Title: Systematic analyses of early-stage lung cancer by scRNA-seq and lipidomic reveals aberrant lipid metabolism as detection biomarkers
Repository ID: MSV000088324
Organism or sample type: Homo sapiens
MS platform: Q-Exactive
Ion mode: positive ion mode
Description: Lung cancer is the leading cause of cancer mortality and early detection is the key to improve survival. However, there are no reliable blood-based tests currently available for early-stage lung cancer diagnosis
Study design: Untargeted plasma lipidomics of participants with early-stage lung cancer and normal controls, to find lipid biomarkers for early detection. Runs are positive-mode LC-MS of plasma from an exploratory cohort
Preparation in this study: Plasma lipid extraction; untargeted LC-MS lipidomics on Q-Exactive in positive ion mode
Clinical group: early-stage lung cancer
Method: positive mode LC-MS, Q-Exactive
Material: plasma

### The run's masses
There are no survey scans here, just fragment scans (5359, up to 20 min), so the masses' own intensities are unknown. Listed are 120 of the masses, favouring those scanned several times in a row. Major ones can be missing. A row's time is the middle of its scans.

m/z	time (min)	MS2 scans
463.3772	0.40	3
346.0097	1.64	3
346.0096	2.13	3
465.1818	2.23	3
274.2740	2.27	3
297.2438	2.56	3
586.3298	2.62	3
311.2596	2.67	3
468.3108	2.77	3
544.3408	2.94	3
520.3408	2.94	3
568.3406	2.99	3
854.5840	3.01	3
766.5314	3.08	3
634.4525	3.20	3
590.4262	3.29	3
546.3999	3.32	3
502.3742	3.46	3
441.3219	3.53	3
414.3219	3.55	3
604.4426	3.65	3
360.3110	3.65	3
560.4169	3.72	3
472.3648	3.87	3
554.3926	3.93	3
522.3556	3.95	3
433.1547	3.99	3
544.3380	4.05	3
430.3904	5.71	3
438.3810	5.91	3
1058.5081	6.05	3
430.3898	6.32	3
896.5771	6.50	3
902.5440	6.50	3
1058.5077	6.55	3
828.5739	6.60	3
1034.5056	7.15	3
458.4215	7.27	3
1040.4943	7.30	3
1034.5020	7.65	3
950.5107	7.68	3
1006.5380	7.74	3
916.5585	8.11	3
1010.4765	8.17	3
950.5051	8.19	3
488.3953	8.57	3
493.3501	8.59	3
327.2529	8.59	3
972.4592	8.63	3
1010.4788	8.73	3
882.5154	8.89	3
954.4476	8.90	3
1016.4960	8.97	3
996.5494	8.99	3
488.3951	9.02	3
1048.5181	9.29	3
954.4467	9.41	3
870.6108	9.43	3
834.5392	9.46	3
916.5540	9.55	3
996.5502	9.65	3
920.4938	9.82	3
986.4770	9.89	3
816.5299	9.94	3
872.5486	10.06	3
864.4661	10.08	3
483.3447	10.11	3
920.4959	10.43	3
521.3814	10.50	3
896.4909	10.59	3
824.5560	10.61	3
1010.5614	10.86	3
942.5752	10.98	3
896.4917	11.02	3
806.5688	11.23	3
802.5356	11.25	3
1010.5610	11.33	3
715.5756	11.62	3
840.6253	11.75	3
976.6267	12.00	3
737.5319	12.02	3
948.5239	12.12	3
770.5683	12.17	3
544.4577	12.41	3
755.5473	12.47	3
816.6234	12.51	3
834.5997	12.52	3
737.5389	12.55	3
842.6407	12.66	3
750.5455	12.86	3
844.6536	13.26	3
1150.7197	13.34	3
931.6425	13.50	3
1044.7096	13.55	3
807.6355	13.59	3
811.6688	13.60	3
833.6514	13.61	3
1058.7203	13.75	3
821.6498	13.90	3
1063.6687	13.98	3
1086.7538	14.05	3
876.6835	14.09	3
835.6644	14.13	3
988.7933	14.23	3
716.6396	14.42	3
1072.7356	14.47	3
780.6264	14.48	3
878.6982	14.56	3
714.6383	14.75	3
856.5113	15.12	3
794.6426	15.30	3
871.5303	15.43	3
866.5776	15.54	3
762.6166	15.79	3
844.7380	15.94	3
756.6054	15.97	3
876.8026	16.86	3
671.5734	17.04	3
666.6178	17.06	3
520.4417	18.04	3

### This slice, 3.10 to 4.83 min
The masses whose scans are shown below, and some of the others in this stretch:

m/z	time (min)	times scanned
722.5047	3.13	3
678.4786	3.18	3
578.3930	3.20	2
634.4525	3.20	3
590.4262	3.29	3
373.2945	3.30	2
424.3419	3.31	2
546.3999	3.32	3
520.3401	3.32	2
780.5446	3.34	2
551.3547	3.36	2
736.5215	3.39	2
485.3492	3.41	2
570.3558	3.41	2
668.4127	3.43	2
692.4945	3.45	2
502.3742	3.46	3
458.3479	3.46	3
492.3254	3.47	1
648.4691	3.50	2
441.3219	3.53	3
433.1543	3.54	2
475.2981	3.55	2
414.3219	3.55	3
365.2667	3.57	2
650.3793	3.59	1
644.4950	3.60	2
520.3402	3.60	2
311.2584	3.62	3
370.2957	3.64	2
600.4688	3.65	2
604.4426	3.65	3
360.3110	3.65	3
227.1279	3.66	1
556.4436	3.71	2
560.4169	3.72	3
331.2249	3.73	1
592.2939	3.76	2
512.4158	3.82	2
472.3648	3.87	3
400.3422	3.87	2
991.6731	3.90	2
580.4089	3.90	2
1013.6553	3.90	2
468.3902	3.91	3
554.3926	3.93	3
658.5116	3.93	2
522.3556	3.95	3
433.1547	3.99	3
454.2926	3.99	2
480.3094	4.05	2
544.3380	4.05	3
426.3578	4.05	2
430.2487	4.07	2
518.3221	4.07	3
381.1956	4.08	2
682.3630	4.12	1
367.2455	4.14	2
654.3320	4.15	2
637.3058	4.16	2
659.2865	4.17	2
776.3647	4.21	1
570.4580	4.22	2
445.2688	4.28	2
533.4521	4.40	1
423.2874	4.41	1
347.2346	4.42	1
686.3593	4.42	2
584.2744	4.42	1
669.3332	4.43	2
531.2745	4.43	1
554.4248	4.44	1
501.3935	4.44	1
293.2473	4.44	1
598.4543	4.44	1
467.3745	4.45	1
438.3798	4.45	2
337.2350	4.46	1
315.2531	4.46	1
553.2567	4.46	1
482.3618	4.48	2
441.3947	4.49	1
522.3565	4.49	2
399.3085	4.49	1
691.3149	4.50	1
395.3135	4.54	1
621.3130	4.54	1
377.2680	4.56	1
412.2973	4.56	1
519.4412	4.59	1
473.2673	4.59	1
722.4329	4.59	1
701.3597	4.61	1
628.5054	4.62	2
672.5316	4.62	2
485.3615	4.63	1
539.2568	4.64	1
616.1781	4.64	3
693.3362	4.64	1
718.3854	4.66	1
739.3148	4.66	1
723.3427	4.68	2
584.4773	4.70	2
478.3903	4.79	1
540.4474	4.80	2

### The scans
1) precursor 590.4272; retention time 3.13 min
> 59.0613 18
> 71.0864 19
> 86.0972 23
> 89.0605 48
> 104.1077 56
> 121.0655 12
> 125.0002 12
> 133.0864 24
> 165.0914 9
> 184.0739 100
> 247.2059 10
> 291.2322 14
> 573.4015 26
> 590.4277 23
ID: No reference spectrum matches. Formula: undetermined. Neutral losses: NH3 to 573.4015. Low-mass fragments fit 104.1077 C5H14NO+, 89.0605 C4H9O2+, 86.0972 C5H12N+, 71.0864 C5H11+, 59.0613 C2H7N2+. Commonly read as 104.1077 (choline), 89.0605 (polyethylene glycol unit), though other structures fit.

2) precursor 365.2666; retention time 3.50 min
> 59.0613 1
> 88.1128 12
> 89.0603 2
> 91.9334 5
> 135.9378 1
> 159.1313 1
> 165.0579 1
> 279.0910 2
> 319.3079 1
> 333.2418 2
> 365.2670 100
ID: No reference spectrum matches. Formula: undetermined. Neutral losses: CH4O to 333.2418. Low-mass fragments fit 89.0603 C4H9O2+, 88.1128 C5H14N+, 59.0613 C2H7N2+.

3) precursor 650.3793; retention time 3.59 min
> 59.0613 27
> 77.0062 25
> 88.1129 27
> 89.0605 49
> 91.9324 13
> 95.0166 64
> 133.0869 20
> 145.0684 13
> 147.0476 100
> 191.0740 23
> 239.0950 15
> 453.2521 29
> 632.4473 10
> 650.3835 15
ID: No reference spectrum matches. Formula: undetermined. Low-mass fragments fit 89.0605 C4H9O2+, 88.1129 C5H14N+, 59.0613 C2H7N2+. Commonly read as 89.0605 (polyethylene glycol unit), though other structures fit.

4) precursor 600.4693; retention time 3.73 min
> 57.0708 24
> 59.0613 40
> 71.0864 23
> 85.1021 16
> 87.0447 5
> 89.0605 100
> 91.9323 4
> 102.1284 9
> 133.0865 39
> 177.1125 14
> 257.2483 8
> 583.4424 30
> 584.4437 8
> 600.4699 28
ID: [M+NH4]+ of C30H62O10; probably Polidocanol, CCCCCCCCCCCCOCCOCCOCCOCCOCCOCCOCCOCCOCCO or a near isomer. (p = 0.90). Likely class: Organooxygen compounds.
Fragment ions: m/z 600.4699 C30H66NO10+ precursor; m/z 583.4424 C30H63O10+ (loss of NH3); m/z 257.2483 C16H33O2+; m/z 177.1125 C8H17O4+; m/z 133.0865 C6H13O3+; m/z 89.0605 C4H9O2+; m/z 87.0447 C4H7O2+; m/z 85.1021 C6H13+; m/z 71.0864 C5H11+; m/z 57.0708 C4H9+

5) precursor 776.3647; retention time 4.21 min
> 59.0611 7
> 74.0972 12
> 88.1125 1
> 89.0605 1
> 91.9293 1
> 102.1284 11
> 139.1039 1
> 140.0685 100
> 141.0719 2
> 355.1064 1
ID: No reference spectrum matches. Formula: undetermined. Low-mass fragments fit 102.1284 C6H16N+, 74.0972 C4H12N+, 59.0611 C2H7N2+.

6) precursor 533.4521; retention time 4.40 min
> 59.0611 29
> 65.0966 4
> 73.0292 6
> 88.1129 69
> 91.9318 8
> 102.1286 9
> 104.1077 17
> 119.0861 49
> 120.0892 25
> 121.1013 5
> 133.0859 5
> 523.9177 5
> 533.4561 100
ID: Ion formula probably C32H62NaO4+. Another ion of the same compound would help confirm this.

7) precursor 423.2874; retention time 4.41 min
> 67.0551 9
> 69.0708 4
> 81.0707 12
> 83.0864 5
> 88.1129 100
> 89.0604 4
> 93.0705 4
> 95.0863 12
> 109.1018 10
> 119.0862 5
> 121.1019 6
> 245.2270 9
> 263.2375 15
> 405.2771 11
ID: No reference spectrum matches. Ranked ion formulas (unconfirmed): C23H39N2O5+ 0.46. Neutral losses: H2O to 405.2771. Low-mass fragments fit 121.1019 C9H13+, 109.1018 C8H13+, 95.0863 C7H11+, 88.1129 C5H14N+, 83.0864 C6H11+, 81.0707 C6H9+, 67.0551 C5H7+.

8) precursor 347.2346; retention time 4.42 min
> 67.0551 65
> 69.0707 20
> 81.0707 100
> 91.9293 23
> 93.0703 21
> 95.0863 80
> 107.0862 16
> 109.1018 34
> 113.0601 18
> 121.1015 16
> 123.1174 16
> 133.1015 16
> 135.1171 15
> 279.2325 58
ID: Likely formula C19H35ClO3 ([M+H]+, ion C19H36ClO3+). Another ion of the same compound would help confirm this. (p = 0.76).
Fragment ions: m/z 279.2325 C18H31O2+; m/z 135.1171 C10H15+; m/z 133.1015 C10H13+; m/z 123.1174 C9H15+; m/z 121.1015 C9H13+; m/z 113.0601 C6H9O2+; m/z 109.1018 C8H13+; m/z 107.0862 C8H11+; m/z 95.0863 C7H11+; m/z 93.0703 C7H9+; m/z 81.0707 C6H9+; m/z 69.0707 C5H9+; m/z 67.0551 C5H7+

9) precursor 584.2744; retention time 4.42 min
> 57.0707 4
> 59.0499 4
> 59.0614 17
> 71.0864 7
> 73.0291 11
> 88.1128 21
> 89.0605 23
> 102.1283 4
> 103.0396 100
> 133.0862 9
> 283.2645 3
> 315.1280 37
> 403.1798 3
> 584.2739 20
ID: Ion formula probably C27H48Cl2NO8+. (p = 0.65).
Fragment ions: m/z 584.2739 C27H48Cl2NO8+ precursor; m/z 315.1280 C17H25Cl2O+; m/z 103.0396 C4H7O3+; m/z 73.0291 C3H5O2+; m/z 71.0864 C5H11+; m/z 59.0499 C3H7O+

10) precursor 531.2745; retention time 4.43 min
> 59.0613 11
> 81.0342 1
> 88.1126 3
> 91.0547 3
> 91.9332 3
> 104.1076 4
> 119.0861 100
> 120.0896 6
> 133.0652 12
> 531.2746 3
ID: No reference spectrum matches. Formula: undetermined. Low-mass fragments fit 119.0861 C9H11+, 59.0613 C2H7N2+.

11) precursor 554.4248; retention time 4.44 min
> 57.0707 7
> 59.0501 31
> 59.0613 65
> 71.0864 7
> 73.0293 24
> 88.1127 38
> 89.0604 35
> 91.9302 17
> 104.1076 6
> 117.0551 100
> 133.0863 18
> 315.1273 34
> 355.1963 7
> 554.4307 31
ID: Ion formula probably C28H60NO9+. (p = 0.61).
Fragment ions: m/z 554.4307 C28H60NO9+ precursor; m/z 355.1963 C15H31O9+; m/z 133.0863 C6H13O3+; m/z 117.0551 C5H9O3+; m/z 89.0604 C4H9O2+; m/z 73.0293 C3H5O2+; m/z 71.0864 C5H11+; m/z 59.0501 C3H7O+; m/z 57.0707 C4H9+

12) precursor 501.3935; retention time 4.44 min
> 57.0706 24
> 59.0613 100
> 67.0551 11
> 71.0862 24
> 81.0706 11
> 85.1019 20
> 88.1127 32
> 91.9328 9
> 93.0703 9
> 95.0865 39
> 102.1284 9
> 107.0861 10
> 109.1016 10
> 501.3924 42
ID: Ion formula C32H53O4+; adduct and structure open. A better scan would help confirm this. (p = 0.95).
Fragment ions: m/z 501.3924 C32H53O4+ precursor; m/z 109.1016 C8H13+; m/z 107.0861 C8H11+; m/z 95.0865 C7H11+; m/z 93.0703 C7H9+; m/z 85.1019 C6H13+; m/z 81.0706 C6H9+; m/z 71.0862 C5H11+; m/z 67.0551 C5H7+; m/z 57.0706 C4H9+

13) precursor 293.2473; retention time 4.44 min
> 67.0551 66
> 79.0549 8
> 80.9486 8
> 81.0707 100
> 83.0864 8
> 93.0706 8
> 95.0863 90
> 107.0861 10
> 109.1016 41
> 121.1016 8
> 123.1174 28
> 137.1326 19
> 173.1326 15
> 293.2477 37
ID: Tentatively the lipid FA 18:3 methyl ester (C19H32O2, [M+H]+). (p = 0.58).
Fragment ions: m/z 293.2477 C19H33O2+ precursor; m/z 137.1326 C10H17+; m/z 123.1174 C9H15+; m/z 121.1016 C9H13+; m/z 109.1016 C8H13+; m/z 107.0861 C8H11+; m/z 95.0863 C7H11+; m/z 93.0706 C7H9+; m/z 83.0864 C6H11+; m/z 81.0707 C6H9+; m/z 79.0549 C6H7+; m/z 67.0551 C5H7+

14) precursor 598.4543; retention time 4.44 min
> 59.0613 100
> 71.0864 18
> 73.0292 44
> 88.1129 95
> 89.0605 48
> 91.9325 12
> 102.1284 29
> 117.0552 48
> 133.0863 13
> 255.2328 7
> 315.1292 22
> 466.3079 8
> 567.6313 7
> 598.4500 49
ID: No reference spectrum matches. Formula: undetermined. Low-mass fragments fit 117.0552 C5H9O3+, 102.1284 C6H16N+, 89.0605 C4H9O2+, 88.1129 C5H14N+, 73.0292 C3H5O2+, 71.0864 C5H11+, 59.0613 C2H7N2+. Commonly read as 89.0605 (polyethylene glycol unit), though other structures fit.

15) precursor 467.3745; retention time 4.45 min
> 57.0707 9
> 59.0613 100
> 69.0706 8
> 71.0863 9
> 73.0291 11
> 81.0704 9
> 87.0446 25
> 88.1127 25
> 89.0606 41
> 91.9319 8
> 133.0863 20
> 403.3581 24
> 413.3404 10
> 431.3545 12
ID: Ion formula probably C28H51O5+. A better scan would help confirm this. (p = 0.70).
Fragment ions: m/z 431.3545 C28H47O3+ (loss of 2 H2O); m/z 403.3581 C27H47O2+ (loss of CH2O2 + H2O); m/z 87.0446 C4H7O2+; m/z 81.0704 C6H9+; m/z 73.0291 C3H5O2+; m/z 71.0863 C5H11+; m/z 69.0706 C5H9+; m/z 57.0707 C4H9+

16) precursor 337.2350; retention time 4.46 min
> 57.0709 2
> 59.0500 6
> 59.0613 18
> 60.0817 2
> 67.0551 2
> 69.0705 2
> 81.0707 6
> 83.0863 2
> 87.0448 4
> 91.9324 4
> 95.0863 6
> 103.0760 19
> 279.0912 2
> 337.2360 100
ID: [M+Na]+ of C18H34O4, probably Dibutyl sebacate, CCCCOC(=O)CCCCCCCCC(=O)OCCCC. Another ion of the same compound would help confirm this. (p = 0.84).
Fragment ions: m/z 337.2360 C18H34NaO4+ precursor; m/z 103.0760 C5H11O2+ (piece *C(=O)OCCCC); m/z 95.0863 C7H11+; m/z 87.0448 C4H7O2+; m/z 83.0863 C6H11+; m/z 81.0707 C6H9+; m/z 69.0705 C5H9+; m/z 67.0551 C5H7+; m/z 59.0500 C3H7O+; m/z 57.0709 C4H9+ (piece *CCCC)

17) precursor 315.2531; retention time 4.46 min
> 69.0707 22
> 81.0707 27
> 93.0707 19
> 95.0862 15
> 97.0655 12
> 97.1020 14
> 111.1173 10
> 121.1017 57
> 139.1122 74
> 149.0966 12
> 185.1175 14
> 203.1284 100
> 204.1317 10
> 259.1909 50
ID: Appears at about the same time as scan 16, and the two masses fit one molecule, C18H34O4, as [M+Na]+ there and [M+H]+ here. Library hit: Dibutyl sebacate; C18H34O4; [M+H]+; CCCCOC(=O)CCCCCCCCC(=O)OCCCC.
Fragment ions: m/z 259.1909 C14H27O4+ (piece *OC(=O)CCCCCCCCC(=O)OCCCC); m/z 203.1284 C10H19O4+; m/z 185.1175 C10H17O3+; m/z 149.0966 C10H13O+; m/z 139.1122 C9H15O+; m/z 121.1017 C9H13+; m/z 111.1173 C8H15+; m/z 97.1020 C7H13+; m/z 97.0655 C6H9O+; m/z 95.0862 C7H11+; m/z 93.0707 C7H9+; m/z 81.0707 C6H9+; m/z 69.0707 C5H9+

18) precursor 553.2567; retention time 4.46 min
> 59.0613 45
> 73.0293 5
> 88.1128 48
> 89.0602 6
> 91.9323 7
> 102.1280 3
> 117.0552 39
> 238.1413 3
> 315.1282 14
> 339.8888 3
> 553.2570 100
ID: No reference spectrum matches. Formula: undetermined. Low-mass fragments fit 117.0552 C5H9O3+, 102.1280 C6H16N+, 89.0602 C4H9O2+, 88.1128 C5H14N+, 73.0293 C3H5O2+, 59.0613 C2H7N2+.

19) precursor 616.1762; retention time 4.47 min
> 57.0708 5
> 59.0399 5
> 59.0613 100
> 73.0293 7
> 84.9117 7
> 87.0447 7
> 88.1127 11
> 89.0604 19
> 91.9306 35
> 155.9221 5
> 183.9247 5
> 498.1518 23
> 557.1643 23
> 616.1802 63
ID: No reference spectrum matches. Formula: undetermined. Low-mass fragments fit 89.0604 C4H9O2+, 88.1127 C5H14N+, 87.0447 C4H7O2+, 73.0293 C3H5O2+, 59.0613 C2H7N2+. Commonly read as 89.0604 (polyethylene glycol unit), though other structures fit.

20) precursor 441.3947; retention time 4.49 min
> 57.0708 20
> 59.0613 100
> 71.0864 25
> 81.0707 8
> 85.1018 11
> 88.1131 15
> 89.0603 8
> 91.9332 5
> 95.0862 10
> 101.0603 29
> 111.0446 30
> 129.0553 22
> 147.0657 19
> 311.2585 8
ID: Likely formula C27H52O4 ([M+H]+, ion C27H53O4+). (p = 0.86).
Fragment ions: m/z 311.2585 C19H35O3+; m/z 147.0657 C6H11O4+; m/z 129.0553 C6H9O3+; m/z 111.0446 C6H7O2+; m/z 101.0603 C5H9O2+; m/z 95.0862 C7H11+; m/z 85.1018 C6H13+; m/z 81.0707 C6H9+; m/z 71.0864 C5H11+; m/z 57.0708 C4H9+

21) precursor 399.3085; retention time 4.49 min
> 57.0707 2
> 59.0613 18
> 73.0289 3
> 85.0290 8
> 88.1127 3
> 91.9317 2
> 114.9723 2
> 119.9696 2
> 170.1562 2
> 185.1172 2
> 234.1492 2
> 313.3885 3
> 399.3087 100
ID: Ion formula C21H44NaO5+; adduct and structure open. Another ion of the same compound would help confirm this.

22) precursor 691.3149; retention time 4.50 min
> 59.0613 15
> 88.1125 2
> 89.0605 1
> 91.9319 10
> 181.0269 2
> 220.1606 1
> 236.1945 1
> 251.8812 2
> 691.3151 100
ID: Ion formula probably C34H54NaO9P2+. Another ion of the same compound would help confirm this.

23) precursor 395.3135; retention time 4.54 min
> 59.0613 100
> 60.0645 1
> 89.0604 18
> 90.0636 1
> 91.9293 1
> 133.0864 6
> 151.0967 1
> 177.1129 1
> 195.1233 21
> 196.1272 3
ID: Ion formula probably C19H43N2O6+. Another ion of the same compound would help confirm this. (p = 0.65).
Fragment ions: m/z 195.1233 C8H19O5+; m/z 133.0864 C6H13O3+; m/z 89.0604 C4H9O2+; m/z 59.0613 C2H7N2+

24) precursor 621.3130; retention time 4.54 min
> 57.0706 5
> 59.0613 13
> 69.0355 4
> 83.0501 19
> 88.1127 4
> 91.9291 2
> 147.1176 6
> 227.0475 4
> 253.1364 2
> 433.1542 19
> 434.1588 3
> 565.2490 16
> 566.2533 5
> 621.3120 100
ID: Ion formula probably C33H51O7P2+. (p = 0.58).
Fragment ions: m/z 621.3120 C33H51O7P2+ precursor; m/z 565.2490 C29H43O7P2+ (loss of C4H8); m/z 433.1542 C19H31O7P2+; m/z 227.0475 C10H12O4P+; m/z 147.1176 C11H15+; m/z 83.0501 C5H7O+; m/z 57.0706 C4H9+

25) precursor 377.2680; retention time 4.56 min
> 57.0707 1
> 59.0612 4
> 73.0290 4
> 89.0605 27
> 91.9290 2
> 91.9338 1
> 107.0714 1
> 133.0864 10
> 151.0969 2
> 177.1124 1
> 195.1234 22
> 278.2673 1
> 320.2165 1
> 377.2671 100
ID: Tentatively the lipid MG 18:2 (C21H38O4, [M+Na]+). Another ion of the same compound would help confirm this. (p = 0.67).
Fragment ions: m/z 377.2671 C21H38NaO4+ precursor; m/z 151.0969 C6H15O4+; m/z 107.0714 C4H11O3+; m/z 73.0290 C3H5O2+; m/z 57.0707 C4H9+

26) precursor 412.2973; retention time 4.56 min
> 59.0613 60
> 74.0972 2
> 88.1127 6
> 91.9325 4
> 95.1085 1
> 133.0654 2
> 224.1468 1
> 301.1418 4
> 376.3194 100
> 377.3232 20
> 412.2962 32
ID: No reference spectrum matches. Formula: undetermined. Low-mass fragments fit 88.1127 C5H14N+, 59.0613 C2H7N2+.

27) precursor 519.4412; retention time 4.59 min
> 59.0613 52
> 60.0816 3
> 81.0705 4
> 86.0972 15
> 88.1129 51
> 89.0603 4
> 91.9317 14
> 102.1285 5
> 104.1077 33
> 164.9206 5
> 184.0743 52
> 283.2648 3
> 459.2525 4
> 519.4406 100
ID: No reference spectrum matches. Formula: undetermined. Low-mass fragments fit 104.1077 C5H14NO+, 102.1285 C6H16N+, 89.0603 C4H9O2+, 88.1129 C5H14N+, 86.0972 C5H12N+, 81.0705 C6H9+, 60.0816 C3H10N+, 59.0613 C2H7N2+. Commonly read as 104.1077 (choline), though other structures fit.

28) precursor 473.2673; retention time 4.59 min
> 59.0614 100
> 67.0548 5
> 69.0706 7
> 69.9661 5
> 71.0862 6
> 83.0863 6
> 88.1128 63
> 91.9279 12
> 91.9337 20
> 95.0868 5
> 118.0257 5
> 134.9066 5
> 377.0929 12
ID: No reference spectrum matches. Formula: undetermined. Low-mass fragments fit 95.0868 C7H11+, 88.1128 C5H14N+, 83.0863 C6H11+, 71.0862 C5H11+, 69.0706 C5H9+, 59.0614 C2H7N2+.

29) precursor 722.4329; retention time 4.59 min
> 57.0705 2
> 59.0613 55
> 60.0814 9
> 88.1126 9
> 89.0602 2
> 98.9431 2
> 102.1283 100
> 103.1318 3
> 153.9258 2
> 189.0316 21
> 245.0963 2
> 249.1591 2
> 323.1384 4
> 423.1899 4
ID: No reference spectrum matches. Formula: undetermined. Low-mass fragments fit 102.1283 C6H16N+, 88.1126 C5H14N+, 60.0814 C3H10N+, 59.0613 C2H7N2+.

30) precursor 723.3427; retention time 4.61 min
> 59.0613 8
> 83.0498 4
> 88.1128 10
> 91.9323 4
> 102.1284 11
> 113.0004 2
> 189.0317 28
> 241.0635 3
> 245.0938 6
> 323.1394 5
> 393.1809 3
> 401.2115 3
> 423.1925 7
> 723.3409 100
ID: Ion formula probably C35H58NaO10P2+. Another ion of the same compound would help confirm this. (p = 0.73).
Fragment ions: m/z 723.3409 C35H58NaO10P2+ precursor; m/z 83.0498 C5H7O+

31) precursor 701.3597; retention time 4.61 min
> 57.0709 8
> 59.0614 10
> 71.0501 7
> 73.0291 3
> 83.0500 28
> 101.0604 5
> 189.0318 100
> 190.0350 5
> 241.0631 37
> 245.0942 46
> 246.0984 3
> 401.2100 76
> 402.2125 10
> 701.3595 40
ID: Ion formula probably C35H59O10P2+. (p = 0.58).
Ranked candidates for C35H58O10P2 [M+H]+: COP(=O)(OCC(CO)(CO)COP(=O)(OC)Oc1ccc(C(C)(C)C)cc1C(C)(C)C)Oc1ccc(C(C)(C)C)cc1C(C)(C)C (in silico), p=0.14; other, p=0.86
Fragment ions: m/z 701.3595 C35H59O10P2+ precursor; m/z 401.2100 C20H34O6P+; m/z 245.0942 C11H18O4P+; m/z 241.0631 C11H14O4P+; m/z 189.0318 C7H10O4P+; m/z 101.0604 C5H9O2+; m/z 83.0500 C5H7O+; m/z 71.0501 C4H7O+; m/z 57.0709 C4H9+

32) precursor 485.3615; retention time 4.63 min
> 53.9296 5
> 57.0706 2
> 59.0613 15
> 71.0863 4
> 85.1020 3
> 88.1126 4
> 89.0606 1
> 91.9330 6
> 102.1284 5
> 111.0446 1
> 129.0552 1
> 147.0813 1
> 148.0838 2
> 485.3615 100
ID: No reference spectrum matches. Formula: undetermined. Low-mass fragments fit 102.1284 C6H16N+, 89.0606 C4H9O2+, 88.1126 C5H14N+, 85.1020 C6H13+, 71.0863 C5H11+, 59.0613 C2H7N2+, 57.0706 C4H9+.

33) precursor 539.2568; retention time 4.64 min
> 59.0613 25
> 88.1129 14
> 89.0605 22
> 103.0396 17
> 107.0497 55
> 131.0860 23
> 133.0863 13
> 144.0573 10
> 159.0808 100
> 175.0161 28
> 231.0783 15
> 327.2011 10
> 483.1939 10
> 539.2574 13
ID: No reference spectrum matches. Formula: undetermined. Low-mass fragments fit 131.0860 C10H11+, 103.0396 C4H7O3+, 89.0605 C4H9O2+, 88.1129 C5H14N+, 59.0613 C2H7N2+. Commonly read as 89.0605 (polyethylene glycol unit), though other structures fit.

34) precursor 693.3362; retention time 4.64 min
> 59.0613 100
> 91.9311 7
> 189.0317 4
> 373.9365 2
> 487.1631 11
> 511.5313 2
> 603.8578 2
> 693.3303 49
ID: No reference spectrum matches. Ranked ion formulas (unconfirmed): C36H50N2NaO10+ 0.11. Low-mass fragments fit 59.0613 C2H7N2+.

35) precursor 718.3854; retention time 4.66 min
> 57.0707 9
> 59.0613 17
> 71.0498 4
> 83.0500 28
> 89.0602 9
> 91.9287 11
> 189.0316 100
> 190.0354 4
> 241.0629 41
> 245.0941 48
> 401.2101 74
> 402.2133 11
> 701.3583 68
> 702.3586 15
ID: Likely formula C35H58O10P2 ([M+NH4]+, ion C35H62NO10P2+). (p = 0.75).
Ranked candidates for C35H58O10P2 [M+NH4]+: COP(=O)(OCC(CO)(CO)COP(=O)(OC)Oc1ccc(C(C)(C)C)cc1C(C)(C)C)Oc1ccc(C(C)(C)C)cc1C(C)(C)C (in silico), p=0.13; other, p=0.87
Fragment ions: m/z 702.3586 C34H58NO10P2+ (loss of CH4); m/z 701.3583 C35H59O10P2+ (loss of NH3); m/z 401.2101 C20H34O6P+; m/z 245.0941 C11H18O4P+; m/z 241.0629 C11H14O4P+; m/z 189.0316 C7H10O4P+; m/z 83.0500 C5H7O+; m/z 57.0707 C4H9+

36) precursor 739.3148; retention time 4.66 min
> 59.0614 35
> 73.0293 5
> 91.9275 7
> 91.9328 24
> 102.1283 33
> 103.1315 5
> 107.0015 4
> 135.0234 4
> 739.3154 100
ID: Appears at about the same time as scan 35, and the two masses fit one molecule, C35H58O10P2, as [M+NH4]+ there and [M+K]+ here. The ion is then C35H58KO10P2+.

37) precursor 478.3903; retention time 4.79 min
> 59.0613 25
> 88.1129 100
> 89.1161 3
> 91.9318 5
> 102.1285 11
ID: Ion formula probably C29H52NO4+. (p = 0.68).
Fragment ions: m/z 102.1285 C6H16N+; m/z 88.1129 C5H14N+

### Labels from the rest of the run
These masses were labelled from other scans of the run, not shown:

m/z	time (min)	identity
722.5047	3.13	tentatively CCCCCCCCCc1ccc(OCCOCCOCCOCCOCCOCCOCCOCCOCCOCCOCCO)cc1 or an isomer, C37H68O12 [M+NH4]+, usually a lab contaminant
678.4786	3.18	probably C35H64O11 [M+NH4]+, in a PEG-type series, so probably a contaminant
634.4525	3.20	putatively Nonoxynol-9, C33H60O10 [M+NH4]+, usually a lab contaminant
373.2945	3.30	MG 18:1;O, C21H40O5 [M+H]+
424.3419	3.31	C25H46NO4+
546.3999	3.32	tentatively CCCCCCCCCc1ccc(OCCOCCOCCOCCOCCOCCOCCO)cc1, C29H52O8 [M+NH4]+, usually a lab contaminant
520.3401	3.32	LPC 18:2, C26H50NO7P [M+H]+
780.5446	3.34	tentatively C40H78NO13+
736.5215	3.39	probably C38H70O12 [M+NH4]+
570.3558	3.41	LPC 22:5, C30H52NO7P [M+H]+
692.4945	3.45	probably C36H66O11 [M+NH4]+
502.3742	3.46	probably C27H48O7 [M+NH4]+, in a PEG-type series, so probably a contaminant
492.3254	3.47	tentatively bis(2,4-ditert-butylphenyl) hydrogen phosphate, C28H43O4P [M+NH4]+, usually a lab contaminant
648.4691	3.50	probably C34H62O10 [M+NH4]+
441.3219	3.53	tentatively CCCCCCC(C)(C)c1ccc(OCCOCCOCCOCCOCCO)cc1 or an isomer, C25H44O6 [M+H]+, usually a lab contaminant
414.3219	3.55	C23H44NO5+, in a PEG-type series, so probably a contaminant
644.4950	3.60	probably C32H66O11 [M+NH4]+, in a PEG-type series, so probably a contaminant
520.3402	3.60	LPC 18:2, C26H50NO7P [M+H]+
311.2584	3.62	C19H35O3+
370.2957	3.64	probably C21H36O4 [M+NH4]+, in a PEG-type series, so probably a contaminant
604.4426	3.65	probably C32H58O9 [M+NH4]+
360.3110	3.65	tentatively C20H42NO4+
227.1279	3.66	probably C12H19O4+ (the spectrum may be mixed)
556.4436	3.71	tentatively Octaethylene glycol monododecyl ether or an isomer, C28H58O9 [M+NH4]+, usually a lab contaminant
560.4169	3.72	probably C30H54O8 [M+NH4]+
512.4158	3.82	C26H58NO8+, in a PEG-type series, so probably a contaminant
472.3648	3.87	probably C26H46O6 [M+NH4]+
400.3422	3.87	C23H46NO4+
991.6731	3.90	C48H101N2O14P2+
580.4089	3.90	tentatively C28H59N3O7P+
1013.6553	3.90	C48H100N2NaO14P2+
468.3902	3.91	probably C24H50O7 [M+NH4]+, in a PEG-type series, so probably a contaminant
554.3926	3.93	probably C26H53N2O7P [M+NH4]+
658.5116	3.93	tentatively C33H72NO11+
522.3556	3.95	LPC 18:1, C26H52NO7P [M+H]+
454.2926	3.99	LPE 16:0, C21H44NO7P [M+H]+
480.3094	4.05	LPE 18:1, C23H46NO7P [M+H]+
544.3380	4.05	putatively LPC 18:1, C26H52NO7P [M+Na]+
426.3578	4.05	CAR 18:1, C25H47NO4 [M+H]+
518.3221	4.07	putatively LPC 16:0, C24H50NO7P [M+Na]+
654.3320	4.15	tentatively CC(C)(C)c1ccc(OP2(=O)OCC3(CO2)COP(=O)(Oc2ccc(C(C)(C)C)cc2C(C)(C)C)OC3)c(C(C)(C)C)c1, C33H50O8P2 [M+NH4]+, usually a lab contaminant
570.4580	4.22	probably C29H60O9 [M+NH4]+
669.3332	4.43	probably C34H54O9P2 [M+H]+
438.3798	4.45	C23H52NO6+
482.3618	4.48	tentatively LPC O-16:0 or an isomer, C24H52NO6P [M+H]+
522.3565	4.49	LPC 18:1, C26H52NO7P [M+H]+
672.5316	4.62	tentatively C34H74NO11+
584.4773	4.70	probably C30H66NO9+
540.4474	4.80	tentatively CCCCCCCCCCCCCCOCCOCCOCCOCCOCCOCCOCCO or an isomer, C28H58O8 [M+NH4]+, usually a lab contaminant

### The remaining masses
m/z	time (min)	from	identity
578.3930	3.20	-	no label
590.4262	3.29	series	likely a PEG-type polymer or detergent, in a series 44.026 Da apart in neutral mass
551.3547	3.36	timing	probably [M+Na]+ of the molecule that gives 546.3999 (tentatively CCCCCCCCCc1ccc(OCCOCCOCCOCCOCCOCCOCCO)cc1), usually a lab contaminant
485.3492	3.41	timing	probably [M+H]+ of the molecule that gives 502.3742 (C27H48O7), in a PEG-type series, so probably a contaminant
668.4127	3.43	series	likely a PEG-type polymer or detergent, in a series 44.026 Da apart in neutral mass
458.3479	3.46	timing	probably [M+NH4]+ of the molecule that gives 441.3219 (tentatively CCCCCCC(C)(C)c1ccc(OCCOCCOCCOCCOCCO)cc1 or an isomer), usually a lab contaminant
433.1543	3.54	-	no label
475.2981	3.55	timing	probably [M+H]+ of the molecule that gives 492.3254 (C28H43O4P), usually a lab contaminant
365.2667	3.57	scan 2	no label
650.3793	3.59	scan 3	no label
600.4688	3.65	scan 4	likely Polidocanol or an isomer, C30H62O10 [M+NH4]+, usually a lab contaminant
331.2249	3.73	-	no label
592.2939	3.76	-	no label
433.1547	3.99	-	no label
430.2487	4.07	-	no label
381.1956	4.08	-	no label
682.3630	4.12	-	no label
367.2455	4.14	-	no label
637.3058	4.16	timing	probably [M+H]+ of the molecule that gives 654.3320 (C33H50O8P2), usually a lab contaminant
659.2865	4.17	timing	probably [M+Na]+ of the molecule that gives 654.3320 (C33H50O8P2), usually a lab contaminant
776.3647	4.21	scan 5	no label
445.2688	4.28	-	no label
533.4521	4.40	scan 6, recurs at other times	tentatively C32H62NaO4+ (perhaps background, or a peak's tail)
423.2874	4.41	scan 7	no label
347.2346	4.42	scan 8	probably C19H35ClO3 [M+H]+
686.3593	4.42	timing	probably [M+NH4]+ of the molecule that gives 669.3332 (C34H54O9P2)
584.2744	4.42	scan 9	tentatively C27H48Cl2NO8+
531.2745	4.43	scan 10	no label
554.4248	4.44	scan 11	tentatively C28H60NO9+
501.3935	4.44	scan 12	probably C32H53O4+
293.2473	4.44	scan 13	tentatively FA 18:3 methyl ester, C19H32O2 [M+H]+
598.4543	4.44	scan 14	no label
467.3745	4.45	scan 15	tentatively C28H51O5+
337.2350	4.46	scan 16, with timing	probably [M+Na]+ of the molecule that gives 315.2531 (putatively Dibutyl sebacate), usually a lab contaminant
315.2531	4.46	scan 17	putatively Dibutyl sebacate, C18H34O4 [M+H]+, usually a lab contaminant
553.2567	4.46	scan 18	no label
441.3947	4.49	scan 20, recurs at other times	probably C27H52O4 [M+H]+ (perhaps background, or a peak's tail)
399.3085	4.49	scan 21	probably C21H44NaO5+
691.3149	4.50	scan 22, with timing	probably [M+Na]+ of the molecule that gives 669.3332 (C34H54O9P2)
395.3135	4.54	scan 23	tentatively C19H43N2O6+
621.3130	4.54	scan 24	tentatively C33H51O7P2+
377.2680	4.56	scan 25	tentatively MG 18:2, C21H38O4 [M+Na]+
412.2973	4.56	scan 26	no label
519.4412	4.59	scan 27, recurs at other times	no label (perhaps background, or a peak's tail)
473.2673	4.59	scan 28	no label
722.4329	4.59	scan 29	no label
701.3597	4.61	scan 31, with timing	probably [M+H]+ of the molecule that gives 718.3854 (C35H58O10P2)
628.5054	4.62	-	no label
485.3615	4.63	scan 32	no label
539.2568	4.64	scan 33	no label
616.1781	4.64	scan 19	no label
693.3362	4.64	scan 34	no label
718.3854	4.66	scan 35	probably C35H58O10P2 [M+NH4]+
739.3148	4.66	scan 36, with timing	probably [M+K]+ of the molecule that gives 718.3854 (C35H58O10P2)
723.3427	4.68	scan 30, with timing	probably [M+Na]+ of the molecule that gives 718.3854 (C35H58O10P2)
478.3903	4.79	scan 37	tentatively C29H52NO4+

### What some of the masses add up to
- At 3.32 min, 2 masses probably come from one molecule, tentatively CCCCCCCCCc1ccc(OCCOCCOCCOCCOCCOCCOCCO)cc1 (C29H52O8), usually a lab contaminant: 546.3999 [M+NH4]+ and 551.3547 [M+Na]+.
- At 3.46 min, 2 masses probably come from one molecule, C27H48O7, in a PEG-type series, so probably a contaminant: 502.3742 [M+NH4]+ and 485.3492 [M+H]+.
- At 3.47 min, 2 masses probably come from one molecule, tentatively bis(2,4-ditert-butylphenyl) hydrogen phosphate (C28H43O4P), usually a lab contaminant: 492.3254 [M+NH4]+ and 475.2981 [M+H]+.
- At 3.53 min, 2 masses probably come from one molecule, tentatively CCCCCCC(C)(C)c1ccc(OCCOCCOCCOCCOCCO)cc1 or an isomer (C25H44O6), usually a lab contaminant: 441.3219 [M+H]+ and 458.3479 [M+NH4]+.
- At 4.15 min, 3 masses probably come from one molecule, tentatively CC(C)(C)c1ccc(OP2(=O)OCC3(CO2)COP(=O)(Oc2ccc(C(C)(C)C)cc2C(C)(C)C)OC3)c(C(C)(C)C)c1 (C33H50O8P2), usually a lab contaminant: 654.3320 [M+NH4]+, 637.3058 [M+H]+ and 659.2865 [M+Na]+.
- At 4.43 min, 3 masses probably come from one molecule, C34H54O9P2: 669.3332 [M+H]+, 691.3149 [M+Na]+ and 686.3593 [M+NH4]+.
- At 4.46 min, 2 masses probably come from one molecule, putatively Dibutyl sebacate (C18H34O4), usually a lab contaminant: 315.2531 [M+H]+ and 337.2350 [M+Na]+.
- At 4.66 min, 4 masses probably come from one molecule, C35H58O10P2: 718.3854 [M+NH4]+, 701.3597 [M+H]+, 723.3427 [M+Na]+ and 739.3148 [M+K]+.